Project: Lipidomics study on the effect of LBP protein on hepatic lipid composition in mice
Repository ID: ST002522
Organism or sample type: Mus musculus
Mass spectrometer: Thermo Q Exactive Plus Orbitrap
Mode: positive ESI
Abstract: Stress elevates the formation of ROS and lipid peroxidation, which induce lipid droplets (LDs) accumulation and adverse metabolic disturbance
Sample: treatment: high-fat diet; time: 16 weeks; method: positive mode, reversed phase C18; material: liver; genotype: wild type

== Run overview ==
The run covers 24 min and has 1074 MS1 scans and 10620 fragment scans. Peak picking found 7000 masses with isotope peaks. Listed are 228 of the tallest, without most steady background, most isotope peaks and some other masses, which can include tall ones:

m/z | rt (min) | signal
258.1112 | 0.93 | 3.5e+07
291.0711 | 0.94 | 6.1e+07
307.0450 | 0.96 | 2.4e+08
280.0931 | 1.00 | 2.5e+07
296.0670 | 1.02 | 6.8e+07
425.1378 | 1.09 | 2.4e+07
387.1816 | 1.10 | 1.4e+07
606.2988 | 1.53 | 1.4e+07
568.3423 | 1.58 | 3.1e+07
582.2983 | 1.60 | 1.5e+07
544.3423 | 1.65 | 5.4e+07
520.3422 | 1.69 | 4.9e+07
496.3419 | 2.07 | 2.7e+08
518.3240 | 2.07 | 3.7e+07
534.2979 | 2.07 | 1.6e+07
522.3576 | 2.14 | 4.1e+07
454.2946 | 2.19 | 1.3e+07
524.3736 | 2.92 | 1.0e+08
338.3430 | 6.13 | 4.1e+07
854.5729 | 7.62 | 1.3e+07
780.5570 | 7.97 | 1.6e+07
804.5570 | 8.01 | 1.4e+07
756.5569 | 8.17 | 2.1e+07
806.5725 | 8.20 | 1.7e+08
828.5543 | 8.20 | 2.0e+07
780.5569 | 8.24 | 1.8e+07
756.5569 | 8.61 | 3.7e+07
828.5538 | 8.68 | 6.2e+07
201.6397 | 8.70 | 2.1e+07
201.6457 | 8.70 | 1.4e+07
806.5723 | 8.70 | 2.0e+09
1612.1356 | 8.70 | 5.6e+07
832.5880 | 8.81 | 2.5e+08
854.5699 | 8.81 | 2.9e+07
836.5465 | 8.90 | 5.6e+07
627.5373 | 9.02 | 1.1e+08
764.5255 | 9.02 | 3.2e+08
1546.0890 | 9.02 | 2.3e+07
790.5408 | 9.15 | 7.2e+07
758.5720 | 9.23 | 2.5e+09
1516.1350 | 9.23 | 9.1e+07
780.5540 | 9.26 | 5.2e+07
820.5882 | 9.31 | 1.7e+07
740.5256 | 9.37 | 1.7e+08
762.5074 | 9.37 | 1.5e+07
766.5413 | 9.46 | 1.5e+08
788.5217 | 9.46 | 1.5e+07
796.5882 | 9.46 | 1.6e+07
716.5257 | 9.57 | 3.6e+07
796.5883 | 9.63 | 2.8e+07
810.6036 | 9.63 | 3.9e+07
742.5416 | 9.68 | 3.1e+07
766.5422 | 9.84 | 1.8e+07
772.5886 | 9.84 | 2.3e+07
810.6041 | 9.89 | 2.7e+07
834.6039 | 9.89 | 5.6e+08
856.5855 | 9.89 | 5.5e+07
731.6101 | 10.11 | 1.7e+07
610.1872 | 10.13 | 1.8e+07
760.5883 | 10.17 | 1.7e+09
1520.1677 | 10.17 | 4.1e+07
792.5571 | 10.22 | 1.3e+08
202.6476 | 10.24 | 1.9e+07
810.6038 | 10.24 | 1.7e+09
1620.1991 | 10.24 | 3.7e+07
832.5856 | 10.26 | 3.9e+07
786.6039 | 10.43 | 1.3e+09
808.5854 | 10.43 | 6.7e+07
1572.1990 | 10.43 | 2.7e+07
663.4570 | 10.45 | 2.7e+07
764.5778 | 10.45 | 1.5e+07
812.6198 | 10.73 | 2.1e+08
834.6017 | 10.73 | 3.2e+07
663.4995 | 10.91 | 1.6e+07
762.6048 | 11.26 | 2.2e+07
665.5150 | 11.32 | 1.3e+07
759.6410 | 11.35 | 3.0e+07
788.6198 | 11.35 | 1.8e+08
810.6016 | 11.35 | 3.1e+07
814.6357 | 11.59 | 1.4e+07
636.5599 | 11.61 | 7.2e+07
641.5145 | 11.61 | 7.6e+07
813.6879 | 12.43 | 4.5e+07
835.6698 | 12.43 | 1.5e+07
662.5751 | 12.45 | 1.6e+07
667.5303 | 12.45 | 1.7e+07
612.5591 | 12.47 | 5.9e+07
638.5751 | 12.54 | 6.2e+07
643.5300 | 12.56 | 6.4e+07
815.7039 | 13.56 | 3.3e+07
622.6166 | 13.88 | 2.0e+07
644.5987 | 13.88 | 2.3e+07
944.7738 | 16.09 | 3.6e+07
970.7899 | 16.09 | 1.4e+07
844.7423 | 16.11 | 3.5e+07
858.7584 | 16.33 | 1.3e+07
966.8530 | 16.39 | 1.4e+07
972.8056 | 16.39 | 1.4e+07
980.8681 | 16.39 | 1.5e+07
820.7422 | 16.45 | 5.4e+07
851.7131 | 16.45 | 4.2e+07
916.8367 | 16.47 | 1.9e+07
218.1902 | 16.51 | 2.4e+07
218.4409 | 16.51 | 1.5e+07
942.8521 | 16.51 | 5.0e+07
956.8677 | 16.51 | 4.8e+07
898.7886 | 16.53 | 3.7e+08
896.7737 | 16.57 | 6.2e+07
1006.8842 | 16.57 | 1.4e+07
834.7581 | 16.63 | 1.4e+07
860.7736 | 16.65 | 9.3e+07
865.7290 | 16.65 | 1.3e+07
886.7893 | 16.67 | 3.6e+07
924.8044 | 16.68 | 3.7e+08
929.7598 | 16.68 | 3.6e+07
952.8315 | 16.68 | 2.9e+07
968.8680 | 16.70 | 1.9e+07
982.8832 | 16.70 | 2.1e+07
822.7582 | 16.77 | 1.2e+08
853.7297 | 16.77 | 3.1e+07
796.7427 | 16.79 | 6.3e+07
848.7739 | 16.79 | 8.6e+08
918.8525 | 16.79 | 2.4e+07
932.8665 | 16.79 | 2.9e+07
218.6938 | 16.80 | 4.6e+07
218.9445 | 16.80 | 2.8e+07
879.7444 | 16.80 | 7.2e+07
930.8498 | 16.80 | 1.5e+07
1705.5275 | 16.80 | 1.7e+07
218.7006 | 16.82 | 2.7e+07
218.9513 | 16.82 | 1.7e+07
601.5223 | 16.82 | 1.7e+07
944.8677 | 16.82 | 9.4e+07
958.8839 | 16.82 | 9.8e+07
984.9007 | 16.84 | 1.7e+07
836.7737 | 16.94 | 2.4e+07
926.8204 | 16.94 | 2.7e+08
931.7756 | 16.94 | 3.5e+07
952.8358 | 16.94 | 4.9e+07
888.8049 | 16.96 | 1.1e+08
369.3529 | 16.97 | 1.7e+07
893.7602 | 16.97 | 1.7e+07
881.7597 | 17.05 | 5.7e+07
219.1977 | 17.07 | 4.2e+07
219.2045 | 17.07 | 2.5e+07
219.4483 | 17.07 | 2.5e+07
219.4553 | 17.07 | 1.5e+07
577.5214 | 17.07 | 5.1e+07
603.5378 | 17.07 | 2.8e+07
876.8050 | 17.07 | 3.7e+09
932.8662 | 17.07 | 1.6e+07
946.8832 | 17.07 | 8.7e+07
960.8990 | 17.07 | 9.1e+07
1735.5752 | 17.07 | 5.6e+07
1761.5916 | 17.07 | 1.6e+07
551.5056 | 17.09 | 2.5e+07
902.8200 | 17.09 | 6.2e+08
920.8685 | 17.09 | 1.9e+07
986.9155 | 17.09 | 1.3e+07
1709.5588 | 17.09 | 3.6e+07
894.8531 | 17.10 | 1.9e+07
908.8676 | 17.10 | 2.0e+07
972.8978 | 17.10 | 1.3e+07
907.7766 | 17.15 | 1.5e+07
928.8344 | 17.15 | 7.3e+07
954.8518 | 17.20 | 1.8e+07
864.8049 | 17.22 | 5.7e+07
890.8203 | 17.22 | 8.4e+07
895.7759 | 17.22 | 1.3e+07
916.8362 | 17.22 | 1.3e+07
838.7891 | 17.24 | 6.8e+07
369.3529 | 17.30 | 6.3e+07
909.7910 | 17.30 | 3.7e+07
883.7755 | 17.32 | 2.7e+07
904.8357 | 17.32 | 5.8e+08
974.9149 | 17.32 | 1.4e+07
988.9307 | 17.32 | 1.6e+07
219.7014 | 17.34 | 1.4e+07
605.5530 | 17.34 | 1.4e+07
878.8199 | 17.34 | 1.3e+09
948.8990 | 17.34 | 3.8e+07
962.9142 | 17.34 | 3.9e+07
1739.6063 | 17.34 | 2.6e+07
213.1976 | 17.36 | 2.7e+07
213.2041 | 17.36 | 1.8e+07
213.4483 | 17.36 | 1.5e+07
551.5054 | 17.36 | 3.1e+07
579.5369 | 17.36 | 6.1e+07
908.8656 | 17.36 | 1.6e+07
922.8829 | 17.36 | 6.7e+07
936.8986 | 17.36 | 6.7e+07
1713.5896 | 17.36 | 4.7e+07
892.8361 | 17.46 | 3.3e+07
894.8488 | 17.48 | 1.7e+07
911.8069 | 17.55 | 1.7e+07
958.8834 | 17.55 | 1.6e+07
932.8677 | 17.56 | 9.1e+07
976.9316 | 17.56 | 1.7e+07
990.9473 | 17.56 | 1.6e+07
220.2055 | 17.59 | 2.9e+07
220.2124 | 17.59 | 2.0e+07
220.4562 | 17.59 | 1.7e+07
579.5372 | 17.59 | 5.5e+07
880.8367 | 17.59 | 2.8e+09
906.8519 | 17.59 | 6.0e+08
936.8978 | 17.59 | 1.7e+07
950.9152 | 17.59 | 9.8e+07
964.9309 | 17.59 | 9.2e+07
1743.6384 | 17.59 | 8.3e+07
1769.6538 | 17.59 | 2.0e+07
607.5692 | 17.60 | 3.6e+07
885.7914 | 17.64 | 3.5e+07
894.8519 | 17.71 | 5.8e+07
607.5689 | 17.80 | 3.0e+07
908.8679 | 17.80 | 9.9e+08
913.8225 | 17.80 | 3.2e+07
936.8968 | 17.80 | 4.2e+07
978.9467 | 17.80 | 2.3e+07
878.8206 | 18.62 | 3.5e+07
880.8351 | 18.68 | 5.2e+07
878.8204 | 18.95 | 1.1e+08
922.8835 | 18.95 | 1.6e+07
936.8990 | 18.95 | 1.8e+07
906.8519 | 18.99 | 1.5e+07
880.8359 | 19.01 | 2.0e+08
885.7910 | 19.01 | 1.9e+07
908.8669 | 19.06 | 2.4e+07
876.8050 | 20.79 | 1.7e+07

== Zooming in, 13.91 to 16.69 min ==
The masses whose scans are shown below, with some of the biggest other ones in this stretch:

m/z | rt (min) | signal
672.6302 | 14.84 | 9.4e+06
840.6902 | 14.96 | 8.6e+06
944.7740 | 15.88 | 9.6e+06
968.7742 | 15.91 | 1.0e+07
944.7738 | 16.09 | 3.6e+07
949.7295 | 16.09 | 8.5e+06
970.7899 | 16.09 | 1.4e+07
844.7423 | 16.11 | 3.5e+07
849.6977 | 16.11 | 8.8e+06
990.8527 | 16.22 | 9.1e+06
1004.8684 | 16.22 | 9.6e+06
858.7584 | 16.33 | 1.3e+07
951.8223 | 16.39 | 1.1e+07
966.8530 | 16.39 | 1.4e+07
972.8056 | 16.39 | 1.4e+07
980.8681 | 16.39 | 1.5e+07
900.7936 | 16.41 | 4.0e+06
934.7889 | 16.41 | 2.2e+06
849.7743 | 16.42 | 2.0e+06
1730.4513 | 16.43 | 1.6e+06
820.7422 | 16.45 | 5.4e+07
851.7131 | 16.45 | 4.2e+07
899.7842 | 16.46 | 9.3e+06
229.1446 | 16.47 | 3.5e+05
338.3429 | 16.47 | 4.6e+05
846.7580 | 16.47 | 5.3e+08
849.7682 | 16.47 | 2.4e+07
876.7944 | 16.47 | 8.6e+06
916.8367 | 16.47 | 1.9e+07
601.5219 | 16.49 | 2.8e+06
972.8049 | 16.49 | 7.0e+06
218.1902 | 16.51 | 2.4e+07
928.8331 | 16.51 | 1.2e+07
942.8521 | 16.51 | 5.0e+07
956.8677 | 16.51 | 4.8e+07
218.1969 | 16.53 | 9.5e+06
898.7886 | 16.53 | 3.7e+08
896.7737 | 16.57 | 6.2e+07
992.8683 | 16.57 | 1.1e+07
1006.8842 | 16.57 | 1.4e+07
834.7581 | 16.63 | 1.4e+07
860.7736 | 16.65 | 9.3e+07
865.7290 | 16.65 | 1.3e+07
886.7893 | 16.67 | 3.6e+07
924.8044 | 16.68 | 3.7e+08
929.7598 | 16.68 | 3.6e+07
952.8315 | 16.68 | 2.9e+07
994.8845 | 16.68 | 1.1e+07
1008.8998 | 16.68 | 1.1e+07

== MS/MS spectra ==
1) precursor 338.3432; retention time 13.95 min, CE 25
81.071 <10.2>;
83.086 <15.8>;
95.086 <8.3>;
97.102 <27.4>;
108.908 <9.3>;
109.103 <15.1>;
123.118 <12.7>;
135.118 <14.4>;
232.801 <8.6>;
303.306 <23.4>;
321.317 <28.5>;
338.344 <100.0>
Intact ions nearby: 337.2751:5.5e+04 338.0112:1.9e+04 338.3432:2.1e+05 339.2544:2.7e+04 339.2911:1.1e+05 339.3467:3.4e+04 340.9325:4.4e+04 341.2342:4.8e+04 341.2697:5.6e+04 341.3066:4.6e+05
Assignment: The ion is C22H44NO+. Likely class: Fatty Acyls.
Fragment ions:
81.071 = C6H9+
83.086 = C6H11+
95.086 = C7H11+
97.102 = C7H13+
109.103 = C8H13+
123.118 = C9H15+
135.118 = C10H15+
303.306 = C22H39+ loss of H2O + NH3
321.317 = C22H41O+ loss of NH3
338.344 = C22H44NO+ precursor

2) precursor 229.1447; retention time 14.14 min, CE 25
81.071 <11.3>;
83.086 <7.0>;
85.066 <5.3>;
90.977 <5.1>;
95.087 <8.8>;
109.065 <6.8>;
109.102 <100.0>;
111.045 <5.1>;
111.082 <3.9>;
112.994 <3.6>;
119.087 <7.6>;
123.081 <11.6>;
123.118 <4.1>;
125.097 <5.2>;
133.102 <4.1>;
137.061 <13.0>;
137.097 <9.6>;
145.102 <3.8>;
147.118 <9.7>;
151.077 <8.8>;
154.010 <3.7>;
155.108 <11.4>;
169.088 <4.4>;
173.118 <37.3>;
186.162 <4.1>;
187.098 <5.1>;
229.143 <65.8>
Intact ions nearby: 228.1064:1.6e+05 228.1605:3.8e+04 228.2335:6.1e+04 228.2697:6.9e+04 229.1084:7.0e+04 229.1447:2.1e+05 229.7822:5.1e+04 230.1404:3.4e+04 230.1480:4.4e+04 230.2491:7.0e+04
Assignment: Candidate ion formulas, none certain: C12H21O4+, score 0.86. If right, neutral C12H20O4, [M+H]+. If C12H21O4+: assigned product ions: 187.098 C9H15O4+, 173.118 C9H17O3+, 169.088 C9H13O3+, 155.108 C9H15O2+, 151.077 C9H11O2+, 147.118 C11H15+, 137.097 C9H13O+, 133.102 C10H13+, 125.097 C8H13O+, 123.118 C9H15+, 123.081 C8H11O+, 119.087 C9H11+, 111.045 C6H7O2+, 109.102 C8H13+, 109.065 C7H9O+, 95.087 C7H11+, 85.066 C5H9O+, 83.086 C6H11+, 81.071 C6H9+.

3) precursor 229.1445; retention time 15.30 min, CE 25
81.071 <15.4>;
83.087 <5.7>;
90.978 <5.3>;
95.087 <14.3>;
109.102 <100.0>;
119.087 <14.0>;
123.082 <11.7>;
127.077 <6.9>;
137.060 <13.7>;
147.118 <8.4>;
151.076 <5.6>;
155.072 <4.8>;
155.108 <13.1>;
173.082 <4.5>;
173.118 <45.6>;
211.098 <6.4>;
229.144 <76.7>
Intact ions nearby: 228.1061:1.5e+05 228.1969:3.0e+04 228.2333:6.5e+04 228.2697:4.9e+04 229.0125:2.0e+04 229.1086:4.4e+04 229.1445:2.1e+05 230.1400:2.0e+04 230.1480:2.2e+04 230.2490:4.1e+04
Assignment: Small ions: 155.108 C9H15O2+, 123.082 C8H11O+, 109.102 C8H13+, 95.087 C7H11+, 83.087 C6H11+, 81.071 C6H9+.

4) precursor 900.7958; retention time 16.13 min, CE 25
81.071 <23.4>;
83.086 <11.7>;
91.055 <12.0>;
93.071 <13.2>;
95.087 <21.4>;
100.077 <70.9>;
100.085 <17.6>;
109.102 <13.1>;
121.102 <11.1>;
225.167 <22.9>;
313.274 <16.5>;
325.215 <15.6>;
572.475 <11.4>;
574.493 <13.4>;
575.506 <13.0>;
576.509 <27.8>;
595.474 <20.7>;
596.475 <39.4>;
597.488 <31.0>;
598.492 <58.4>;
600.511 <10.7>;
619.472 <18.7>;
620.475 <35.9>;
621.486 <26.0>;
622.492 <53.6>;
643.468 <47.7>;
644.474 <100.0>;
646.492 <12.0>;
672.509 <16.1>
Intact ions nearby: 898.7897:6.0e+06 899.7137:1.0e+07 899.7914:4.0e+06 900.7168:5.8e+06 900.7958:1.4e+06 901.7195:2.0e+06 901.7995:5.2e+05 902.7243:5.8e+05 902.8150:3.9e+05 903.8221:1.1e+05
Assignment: Ion formula probably C57H104NO6+. The selected precursor is its M+2 isotope peak. The spectrum may be mixed.

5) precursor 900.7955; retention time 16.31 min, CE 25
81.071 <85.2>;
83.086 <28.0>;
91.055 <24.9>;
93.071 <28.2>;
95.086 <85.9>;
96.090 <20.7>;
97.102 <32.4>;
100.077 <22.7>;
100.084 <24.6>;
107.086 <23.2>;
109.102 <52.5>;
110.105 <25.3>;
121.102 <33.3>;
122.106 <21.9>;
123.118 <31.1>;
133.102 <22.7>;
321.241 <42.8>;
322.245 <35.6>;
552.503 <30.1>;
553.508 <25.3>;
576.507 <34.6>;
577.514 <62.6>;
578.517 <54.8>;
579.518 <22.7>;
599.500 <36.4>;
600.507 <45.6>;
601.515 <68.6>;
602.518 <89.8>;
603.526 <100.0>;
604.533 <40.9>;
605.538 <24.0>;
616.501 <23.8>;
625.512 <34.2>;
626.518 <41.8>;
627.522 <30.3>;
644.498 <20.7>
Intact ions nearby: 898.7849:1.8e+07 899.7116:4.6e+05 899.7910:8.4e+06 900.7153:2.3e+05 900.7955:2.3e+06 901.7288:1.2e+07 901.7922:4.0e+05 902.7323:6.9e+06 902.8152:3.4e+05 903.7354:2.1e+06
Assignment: The ion is C57H104NO6+. Likely class: Glycerolipids. The selected precursor is its M+2 isotope peak.

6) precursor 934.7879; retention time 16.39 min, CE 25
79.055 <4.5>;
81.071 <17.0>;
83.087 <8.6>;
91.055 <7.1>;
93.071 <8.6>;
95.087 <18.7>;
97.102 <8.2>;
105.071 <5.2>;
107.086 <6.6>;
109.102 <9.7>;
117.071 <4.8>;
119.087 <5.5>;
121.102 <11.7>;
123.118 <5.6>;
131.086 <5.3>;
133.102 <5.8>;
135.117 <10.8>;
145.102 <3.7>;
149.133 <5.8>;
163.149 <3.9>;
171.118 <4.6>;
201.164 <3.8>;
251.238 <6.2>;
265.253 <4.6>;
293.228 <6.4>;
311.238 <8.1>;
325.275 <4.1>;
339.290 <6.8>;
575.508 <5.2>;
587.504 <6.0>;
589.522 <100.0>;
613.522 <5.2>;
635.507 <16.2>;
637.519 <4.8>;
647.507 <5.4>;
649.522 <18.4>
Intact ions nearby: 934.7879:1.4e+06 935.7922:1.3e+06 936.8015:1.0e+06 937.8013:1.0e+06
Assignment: triacylglycerol; TG 57:8; C60H100O6; [M+NH4]+.
Fragment ions:
79.055 = C6H7+
81.071 = C6H9+
83.087 = C6H11+
91.055 = C7H7+
93.071 = C7H9+
95.087 = C7H11+
97.102 = C7H13+
105.071 = C8H9+
107.086 = C8H11+
109.102 = C8H13+
117.071 = C9H9+
119.087 = C9H11+
121.102 = C9H13+
123.118 = C9H15+
131.086 = C10H11+
133.102 = C10H13+
135.117 = C10H15+
149.133 = C11H17+
171.118 = C13H15+
293.228 = C22H29+
325.275 = C20H37O3+
575.508 = C37H67O4+
613.522 = C40H69O4+
635.507 = C42H67O4+
647.507 = C43H67O4+

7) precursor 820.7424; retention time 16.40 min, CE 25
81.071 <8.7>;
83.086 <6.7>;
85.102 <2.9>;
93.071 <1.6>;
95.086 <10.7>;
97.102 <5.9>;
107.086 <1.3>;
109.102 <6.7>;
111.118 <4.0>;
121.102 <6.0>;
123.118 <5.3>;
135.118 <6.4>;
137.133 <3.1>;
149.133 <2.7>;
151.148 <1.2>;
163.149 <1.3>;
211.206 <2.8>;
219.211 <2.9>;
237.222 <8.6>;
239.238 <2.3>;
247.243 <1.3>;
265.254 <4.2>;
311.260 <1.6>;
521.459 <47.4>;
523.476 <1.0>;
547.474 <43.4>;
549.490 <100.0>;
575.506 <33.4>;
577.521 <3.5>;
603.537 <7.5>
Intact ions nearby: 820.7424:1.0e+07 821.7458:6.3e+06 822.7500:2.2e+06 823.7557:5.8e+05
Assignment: [M+NH4]+ of TG 48:2, C51H94O6 (rule-based lipid annotation).
Fragment ions:
81.071 = C6H9+
83.086 = C6H11+
95.086 = C7H11+
97.102 = C7H13+
109.102 = C8H13+
121.102 = C9H13+
123.118 = C9H15+
135.118 = C10H15+
237.222 = C16H29O+
265.254 = C18H33O+

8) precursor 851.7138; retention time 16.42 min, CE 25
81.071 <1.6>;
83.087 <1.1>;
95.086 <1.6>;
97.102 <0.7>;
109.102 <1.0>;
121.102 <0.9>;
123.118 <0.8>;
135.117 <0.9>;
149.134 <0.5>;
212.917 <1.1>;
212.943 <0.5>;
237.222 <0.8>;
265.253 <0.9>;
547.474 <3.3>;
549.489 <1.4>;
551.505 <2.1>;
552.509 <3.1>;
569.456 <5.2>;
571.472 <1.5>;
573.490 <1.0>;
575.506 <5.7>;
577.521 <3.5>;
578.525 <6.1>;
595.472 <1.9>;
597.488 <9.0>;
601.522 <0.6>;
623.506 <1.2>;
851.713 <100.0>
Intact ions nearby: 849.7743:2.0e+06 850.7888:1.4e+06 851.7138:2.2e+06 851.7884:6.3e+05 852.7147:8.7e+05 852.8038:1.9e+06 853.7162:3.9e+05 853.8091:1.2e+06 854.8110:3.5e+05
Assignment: The ion is C53H96NaO6+. Another ion of the same compound would help confirm this.

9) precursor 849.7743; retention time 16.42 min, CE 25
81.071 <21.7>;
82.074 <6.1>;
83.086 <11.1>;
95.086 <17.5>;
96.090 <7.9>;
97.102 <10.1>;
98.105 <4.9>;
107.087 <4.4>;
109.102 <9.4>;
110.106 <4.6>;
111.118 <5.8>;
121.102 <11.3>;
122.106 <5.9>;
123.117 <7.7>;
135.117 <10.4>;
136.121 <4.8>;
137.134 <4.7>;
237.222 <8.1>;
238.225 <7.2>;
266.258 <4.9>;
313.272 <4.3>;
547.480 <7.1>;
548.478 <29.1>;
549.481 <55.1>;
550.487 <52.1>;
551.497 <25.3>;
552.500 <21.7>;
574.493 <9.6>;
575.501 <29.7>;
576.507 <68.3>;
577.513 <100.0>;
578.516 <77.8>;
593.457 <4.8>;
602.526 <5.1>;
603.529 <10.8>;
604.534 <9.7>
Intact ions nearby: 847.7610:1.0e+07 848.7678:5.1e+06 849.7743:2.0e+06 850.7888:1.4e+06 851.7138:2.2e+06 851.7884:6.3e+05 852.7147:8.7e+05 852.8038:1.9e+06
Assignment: The ion is C53H102NO6+. The selected precursor is its M+1 isotope peak.

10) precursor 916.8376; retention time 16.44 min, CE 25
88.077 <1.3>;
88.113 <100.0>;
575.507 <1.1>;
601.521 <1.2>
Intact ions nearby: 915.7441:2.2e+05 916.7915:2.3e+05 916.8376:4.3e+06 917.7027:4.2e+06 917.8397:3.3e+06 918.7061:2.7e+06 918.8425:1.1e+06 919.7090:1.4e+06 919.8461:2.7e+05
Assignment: Ion formula probably C58H110NO6+. Likely class: Glycerolipids.

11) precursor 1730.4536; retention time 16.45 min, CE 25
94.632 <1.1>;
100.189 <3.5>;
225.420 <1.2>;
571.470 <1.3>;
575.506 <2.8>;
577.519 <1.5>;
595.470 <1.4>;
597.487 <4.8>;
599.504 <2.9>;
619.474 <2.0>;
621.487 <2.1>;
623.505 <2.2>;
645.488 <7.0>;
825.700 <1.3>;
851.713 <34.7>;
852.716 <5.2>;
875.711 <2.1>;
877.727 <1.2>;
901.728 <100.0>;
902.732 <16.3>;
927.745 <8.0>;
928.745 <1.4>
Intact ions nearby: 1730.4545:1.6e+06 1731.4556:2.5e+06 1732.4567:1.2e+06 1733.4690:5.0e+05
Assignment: Ion formula probably C112H193O12+. Another ion of the same compound would help confirm this. Much of the strong signal is not assigned to this ion.

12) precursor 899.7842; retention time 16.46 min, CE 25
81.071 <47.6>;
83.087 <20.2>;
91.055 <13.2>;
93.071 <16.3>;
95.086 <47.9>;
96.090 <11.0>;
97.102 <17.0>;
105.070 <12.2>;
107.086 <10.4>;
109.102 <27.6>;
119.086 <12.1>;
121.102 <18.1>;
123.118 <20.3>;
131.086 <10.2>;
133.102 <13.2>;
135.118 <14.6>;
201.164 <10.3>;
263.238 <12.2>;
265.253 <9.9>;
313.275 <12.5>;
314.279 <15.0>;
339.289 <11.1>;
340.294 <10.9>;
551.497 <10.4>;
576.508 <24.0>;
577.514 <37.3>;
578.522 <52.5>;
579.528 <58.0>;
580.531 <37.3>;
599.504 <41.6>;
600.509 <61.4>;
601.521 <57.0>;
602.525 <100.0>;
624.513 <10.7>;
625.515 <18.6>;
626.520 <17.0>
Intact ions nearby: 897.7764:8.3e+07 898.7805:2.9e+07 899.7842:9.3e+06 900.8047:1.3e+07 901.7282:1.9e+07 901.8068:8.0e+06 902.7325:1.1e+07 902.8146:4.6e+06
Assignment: Ion formula probably C56H103N2O6+. Another ion of the same compound would help confirm this.
Fragment ions:
81.071 = C6H9+
83.087 = C6H11+
91.055 = C7H7+
93.071 = C7H9+
95.086 = C7H11+
97.102 = C7H13+
105.070 = C8H9+
107.086 = C8H11+
109.102 = C8H13+
119.086 = C9H11+
121.102 = C9H13+
123.118 = C9H15+
131.086 = C10H11+
133.102 = C10H13+
135.118 = C10H15+
313.275 = C19H37O3+
551.497 = C37H63N2O+
578.522 = C39H66N2O+•
579.528 = C39H67N2O+
599.504 = C34H67N2O6+
601.521 = C34H69N2O6+
624.513 = C36H68N2O6+•
626.520 = C40H68NO4+

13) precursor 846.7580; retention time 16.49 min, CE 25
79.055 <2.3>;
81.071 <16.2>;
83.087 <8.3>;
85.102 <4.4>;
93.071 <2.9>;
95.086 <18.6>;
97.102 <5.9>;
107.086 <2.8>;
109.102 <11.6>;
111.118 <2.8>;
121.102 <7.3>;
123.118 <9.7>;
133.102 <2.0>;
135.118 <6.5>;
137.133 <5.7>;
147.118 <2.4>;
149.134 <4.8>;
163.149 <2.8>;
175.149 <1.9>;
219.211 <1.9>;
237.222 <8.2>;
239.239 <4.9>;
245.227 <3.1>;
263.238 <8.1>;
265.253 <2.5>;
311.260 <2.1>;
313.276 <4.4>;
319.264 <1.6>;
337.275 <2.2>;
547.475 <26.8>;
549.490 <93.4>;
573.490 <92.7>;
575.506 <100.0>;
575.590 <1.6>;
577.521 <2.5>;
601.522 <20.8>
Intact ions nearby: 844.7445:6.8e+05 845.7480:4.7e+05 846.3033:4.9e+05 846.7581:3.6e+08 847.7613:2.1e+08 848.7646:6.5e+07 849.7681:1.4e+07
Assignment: Level 3: TG 50:3 | C53H96O6 | [M+NH4]+.
Fragment ions:
81.071 = C6H9+
83.087 = C6H11+
85.102 = C6H13+
95.086 = C7H11+
97.102 = C7H13+
109.102 = C8H13+
121.102 = C9H13+
123.118 = C9H15+
135.118 = C10H15+
137.133 = C10H17+
149.134 = C11H17+
237.222 = C16H29O+
239.239 = C16H31O+
263.238 = C18H31O+
313.276 = C19H37O3+
547.475 = C35H63O4+
549.490 = C35H65O4+
601.522 = C39H69O4+

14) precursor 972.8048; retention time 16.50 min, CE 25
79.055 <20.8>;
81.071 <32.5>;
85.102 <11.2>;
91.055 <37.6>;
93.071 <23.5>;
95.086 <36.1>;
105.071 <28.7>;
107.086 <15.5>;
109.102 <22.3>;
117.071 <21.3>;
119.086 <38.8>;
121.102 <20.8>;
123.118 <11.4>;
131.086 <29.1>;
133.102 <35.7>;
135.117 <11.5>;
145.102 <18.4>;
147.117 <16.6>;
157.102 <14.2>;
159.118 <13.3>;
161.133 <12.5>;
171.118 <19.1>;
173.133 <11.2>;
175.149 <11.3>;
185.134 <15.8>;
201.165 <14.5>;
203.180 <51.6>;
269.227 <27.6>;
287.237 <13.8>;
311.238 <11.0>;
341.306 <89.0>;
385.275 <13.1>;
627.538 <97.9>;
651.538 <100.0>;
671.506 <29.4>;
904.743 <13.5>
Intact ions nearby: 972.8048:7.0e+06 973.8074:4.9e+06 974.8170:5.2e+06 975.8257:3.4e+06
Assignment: Lipid: TG 60:10 (C63H102O6, [M+NH4]+).
Fragment ions:
79.055 = C6H7+
81.071 = C6H9+
85.102 = C6H13+
91.055 = C7H7+
93.071 = C7H9+
95.086 = C7H11+
105.071 = C8H9+
107.086 = C8H11+
109.102 = C8H13+
117.071 = C9H9+
119.086 = C9H11+
121.102 = C9H13+
123.118 = C9H15+
131.086 = C10H11+
133.102 = C10H13+
135.117 = C10H15+
145.102 = C11H13+
147.117 = C11H15+
157.102 = C12H13+
159.118 = C12H15+
161.133 = C12H17+
171.118 = C13H15+
175.149 = C13H19+
185.134 = C14H17+
201.165 = C15H21+
203.180 = C15H23+
311.238 = C22H31O+
627.538 = C41H71O4+
651.538 = C43H71O4+
904.743 = C58H98NO6+ loss of C5H8

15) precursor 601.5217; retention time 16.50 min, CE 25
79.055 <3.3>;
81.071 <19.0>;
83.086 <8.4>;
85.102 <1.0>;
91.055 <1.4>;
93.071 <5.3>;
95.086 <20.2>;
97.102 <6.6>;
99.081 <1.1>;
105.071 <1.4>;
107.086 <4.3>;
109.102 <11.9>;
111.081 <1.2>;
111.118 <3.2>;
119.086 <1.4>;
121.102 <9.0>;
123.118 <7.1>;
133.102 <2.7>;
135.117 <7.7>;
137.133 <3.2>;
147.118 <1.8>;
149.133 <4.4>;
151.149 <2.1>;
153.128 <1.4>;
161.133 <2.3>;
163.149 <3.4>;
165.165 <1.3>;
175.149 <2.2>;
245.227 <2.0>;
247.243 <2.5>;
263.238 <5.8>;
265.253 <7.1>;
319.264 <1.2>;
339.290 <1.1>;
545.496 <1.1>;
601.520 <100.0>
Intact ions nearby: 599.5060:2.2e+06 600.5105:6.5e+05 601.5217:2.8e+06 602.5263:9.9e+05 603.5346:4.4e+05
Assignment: Small ions: 165.165 C12H21+, 161.133 C12H17+, 149.133 C11H17+, 147.118 C11H15+, 135.117 C10H15+, 133.102 C10H13+, 123.118 C9H15+, 121.102 C9H13+, 119.086 C9H11+, 111.118 C8H15+, 111.081 C7H11O+, 109.102 C8H13+, 107.086 C8H11+, 105.071 C8H9+, 99.081 C6H11O+, 97.102 C7H13+, 95.086 C7H11+, 93.071 C7H9+, 91.055 C7H7+, 85.102 C6H13+, 83.086 C6H11+, 81.071 C6H9+, 79.055 C6H7+.

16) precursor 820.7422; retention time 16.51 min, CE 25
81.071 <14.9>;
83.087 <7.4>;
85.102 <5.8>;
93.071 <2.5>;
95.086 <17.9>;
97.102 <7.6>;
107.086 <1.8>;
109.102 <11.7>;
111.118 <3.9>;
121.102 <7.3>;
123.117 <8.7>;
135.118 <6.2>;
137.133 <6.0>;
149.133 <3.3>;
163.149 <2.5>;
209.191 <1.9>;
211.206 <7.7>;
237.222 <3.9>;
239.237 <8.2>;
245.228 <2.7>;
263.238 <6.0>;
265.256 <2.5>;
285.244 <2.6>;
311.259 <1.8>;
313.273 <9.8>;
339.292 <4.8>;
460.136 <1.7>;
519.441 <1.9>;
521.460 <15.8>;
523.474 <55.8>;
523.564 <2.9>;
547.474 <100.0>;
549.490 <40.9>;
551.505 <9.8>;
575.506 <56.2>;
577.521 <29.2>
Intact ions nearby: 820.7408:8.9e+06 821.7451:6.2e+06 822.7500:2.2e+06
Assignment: triacylglycerol; TG 48:2; C51H94O6; [M+NH4]+.
Fragment ions:
81.071 = C6H9+
83.087 = C6H11+
85.102 = C6H13+
95.086 = C7H11+
97.102 = C7H13+
109.102 = C8H13+
121.102 = C9H13+
123.117 = C9H15+
135.118 = C10H15+
137.133 = C10H17+
339.292 = C21H39O3+
521.460 = C33H61O4+

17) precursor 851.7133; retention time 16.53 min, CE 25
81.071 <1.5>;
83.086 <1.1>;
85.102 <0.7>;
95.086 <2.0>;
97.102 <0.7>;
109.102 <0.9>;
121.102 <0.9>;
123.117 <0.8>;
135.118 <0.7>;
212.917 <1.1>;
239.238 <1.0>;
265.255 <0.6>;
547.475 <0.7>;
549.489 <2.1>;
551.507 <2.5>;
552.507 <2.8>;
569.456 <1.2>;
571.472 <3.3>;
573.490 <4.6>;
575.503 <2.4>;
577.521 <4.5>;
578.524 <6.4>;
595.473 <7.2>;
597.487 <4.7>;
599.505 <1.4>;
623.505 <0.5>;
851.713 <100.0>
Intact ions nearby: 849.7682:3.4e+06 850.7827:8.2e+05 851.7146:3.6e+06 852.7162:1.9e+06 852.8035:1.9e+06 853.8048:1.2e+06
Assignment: Appears at about the same time as scan 13, and the two masses fit one molecule, C53H96O6, as [M+NH4]+ there and [M+Na]+ here. So this ion is probably C53H96NaO6+.
Fragment ions:
81.071 = C6H9+
83.086 = C6H11+
85.102 = C6H13+
95.086 = C7H11+
97.102 = C7H13+
109.102 = C8H13+
121.102 = C9H13+
123.117 = C9H15+
135.118 = C10H15+
239.238 = C16H31O+
265.255 = C18H33O+
549.489 = C33H66NaO4+
573.490 = C35H66NaO4+
577.521 = C35H70NaO4+
595.473 = C37H64NaO4+
599.505 = C37H68NaO4+
623.505 = C39H68NaO4+
851.713 = C53H96NaO6+ precursor

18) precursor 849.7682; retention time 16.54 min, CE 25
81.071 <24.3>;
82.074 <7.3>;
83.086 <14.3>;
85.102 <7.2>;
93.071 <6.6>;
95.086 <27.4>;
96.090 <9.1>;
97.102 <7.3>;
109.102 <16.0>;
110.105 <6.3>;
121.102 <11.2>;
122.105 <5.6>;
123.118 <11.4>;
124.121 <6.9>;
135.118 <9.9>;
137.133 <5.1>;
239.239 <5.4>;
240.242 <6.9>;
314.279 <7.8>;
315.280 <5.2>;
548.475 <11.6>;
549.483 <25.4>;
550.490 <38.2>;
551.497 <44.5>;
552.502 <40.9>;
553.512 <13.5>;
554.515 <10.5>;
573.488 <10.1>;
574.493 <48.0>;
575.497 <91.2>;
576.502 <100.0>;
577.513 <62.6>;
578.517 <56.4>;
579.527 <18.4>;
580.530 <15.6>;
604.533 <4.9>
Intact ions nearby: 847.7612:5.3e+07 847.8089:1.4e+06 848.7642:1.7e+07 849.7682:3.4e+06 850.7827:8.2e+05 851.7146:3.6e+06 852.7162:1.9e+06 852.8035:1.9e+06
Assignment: Ion formula probably C52H101N2O6+. Another ion of the same compound would help confirm this.
Fragment ions:
81.071 = C6H9+
83.086 = C6H11+
85.102 = C6H13+
93.071 = C7H9+
95.086 = C7H11+
97.102 = C7H13+
109.102 = C8H13+
121.102 = C9H13+
123.118 = C9H15+
135.118 = C10H15+
137.133 = C10H17+
239.239 = C16H31O+
550.490 = C34H64NO4+
552.502 = C34H66NO4+
573.488 = C32H65N2O6+
575.497 = C36H65NO4+•
576.502 = C36H66NO4+
577.513 = C36H67NO4+•
604.533 = C38H70NO4+

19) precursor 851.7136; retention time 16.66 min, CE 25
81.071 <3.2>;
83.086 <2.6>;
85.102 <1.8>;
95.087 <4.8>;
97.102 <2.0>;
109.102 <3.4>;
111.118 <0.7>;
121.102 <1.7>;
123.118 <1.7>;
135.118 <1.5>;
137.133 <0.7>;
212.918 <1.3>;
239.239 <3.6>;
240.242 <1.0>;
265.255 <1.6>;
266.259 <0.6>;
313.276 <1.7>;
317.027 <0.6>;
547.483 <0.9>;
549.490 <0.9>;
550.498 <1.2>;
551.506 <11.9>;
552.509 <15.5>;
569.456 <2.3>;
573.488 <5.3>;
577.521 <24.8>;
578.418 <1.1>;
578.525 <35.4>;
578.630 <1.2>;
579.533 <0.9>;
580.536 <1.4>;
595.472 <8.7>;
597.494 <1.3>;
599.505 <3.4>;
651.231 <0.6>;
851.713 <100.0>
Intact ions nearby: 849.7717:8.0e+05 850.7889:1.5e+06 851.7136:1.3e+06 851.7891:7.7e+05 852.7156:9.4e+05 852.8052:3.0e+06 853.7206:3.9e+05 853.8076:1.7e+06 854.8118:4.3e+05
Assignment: Appears at about the same time as scan 13, and together they fit one molecule, C53H96O6, as [M+NH4]+ there and [M+Na]+ here. The ion is then C53H96NaO6+.

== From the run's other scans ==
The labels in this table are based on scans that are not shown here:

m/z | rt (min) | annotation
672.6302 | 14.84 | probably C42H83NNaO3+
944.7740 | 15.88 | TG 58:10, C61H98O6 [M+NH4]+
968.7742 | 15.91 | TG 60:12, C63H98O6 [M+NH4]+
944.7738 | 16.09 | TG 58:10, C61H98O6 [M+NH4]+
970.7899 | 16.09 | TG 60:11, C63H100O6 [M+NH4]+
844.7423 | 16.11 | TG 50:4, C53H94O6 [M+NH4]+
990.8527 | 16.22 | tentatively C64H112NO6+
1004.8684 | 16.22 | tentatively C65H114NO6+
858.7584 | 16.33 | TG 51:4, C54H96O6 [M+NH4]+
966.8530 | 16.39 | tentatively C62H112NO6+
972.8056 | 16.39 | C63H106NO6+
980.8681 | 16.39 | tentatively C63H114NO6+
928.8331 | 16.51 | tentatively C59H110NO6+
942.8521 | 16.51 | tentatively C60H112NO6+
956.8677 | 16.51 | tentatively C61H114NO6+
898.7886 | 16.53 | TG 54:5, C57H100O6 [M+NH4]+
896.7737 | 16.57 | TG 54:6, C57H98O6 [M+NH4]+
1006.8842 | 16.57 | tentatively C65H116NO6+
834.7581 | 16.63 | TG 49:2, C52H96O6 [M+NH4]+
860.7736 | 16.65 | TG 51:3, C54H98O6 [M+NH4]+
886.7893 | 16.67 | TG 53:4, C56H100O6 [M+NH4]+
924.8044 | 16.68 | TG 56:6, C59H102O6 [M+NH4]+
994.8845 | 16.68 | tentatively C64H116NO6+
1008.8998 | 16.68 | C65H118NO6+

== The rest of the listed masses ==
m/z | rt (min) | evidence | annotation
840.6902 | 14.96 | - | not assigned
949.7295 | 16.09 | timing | probably [M+Na]+ of the molecule that gives 944.7738 (TG 58:10)
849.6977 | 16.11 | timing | probably [M+Na]+ of the molecule that gives 844.7423 (TG 50:4)
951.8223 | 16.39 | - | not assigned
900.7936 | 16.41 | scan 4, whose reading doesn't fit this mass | not assigned
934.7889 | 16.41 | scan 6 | TG 57:8, C60H100O6 [M+NH4]+
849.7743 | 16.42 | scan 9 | perhaps an isotope peak of C53H102NO6+
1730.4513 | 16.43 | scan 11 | tentatively C112H193O12+ (the spectrum may be mixed)
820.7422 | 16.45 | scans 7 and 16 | TG 48:2, C51H94O6 [M+NH4]+
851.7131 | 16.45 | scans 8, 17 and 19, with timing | probably [M+Na]+ of the molecule that gives 846.7580 (TG 50:3)
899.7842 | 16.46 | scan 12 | tentatively C56H103N2O6+
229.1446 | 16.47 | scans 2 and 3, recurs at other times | not assigned (perhaps background, or a peak's tail)
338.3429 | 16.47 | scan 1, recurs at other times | C22H44NO+ (perhaps background, or a peak's tail)
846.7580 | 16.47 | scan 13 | TG 50:3, C53H96O6 [M+NH4]+
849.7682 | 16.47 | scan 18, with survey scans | probably an isotope peak of 846.7580, and not the ion that its scan alone suggests
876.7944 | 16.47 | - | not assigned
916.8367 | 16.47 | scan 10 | tentatively C58H110NO6+
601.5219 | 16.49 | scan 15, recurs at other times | not assigned (perhaps background, or a peak's tail)
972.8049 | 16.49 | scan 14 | TG 60:10, C63H102O6 [M+NH4]+
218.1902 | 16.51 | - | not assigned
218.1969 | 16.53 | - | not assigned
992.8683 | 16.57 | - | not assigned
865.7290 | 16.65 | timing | probably [M+Na]+ of the molecule that gives 860.7736 (TG 51:3)
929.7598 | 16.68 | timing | probably [M+Na]+ of the molecule that gives 924.8044 (TG 56:6)
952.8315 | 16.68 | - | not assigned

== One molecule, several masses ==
- At 16.09 min, 2 masses probably come from one molecule, TG 58:10 (C61H98O6): 944.7738 [M+NH4]+ and 949.7295 [M+Na]+.
- At 16.11 min, 2 masses probably come from one molecule, TG 50:4 (C53H94O6): 844.7423 [M+NH4]+ and 849.6977 [M+Na]+.
- At 16.47 min, 2 masses probably come from one molecule, TG 50:3 (C53H96O6): 846.7580 [M+NH4]+ and 851.7131 [M+Na]+.
- At 16.65 min, 2 masses probably come from one molecule, TG 51:3 (C54H98O6): 860.7736 [M+NH4]+ and 865.7290 [M+Na]+.
- At 16.68 min, 2 masses probably come from one molecule, TG 56:6 (C59H102O6): 924.8044 [M+NH4]+ and 929.7598 [M+Na]+.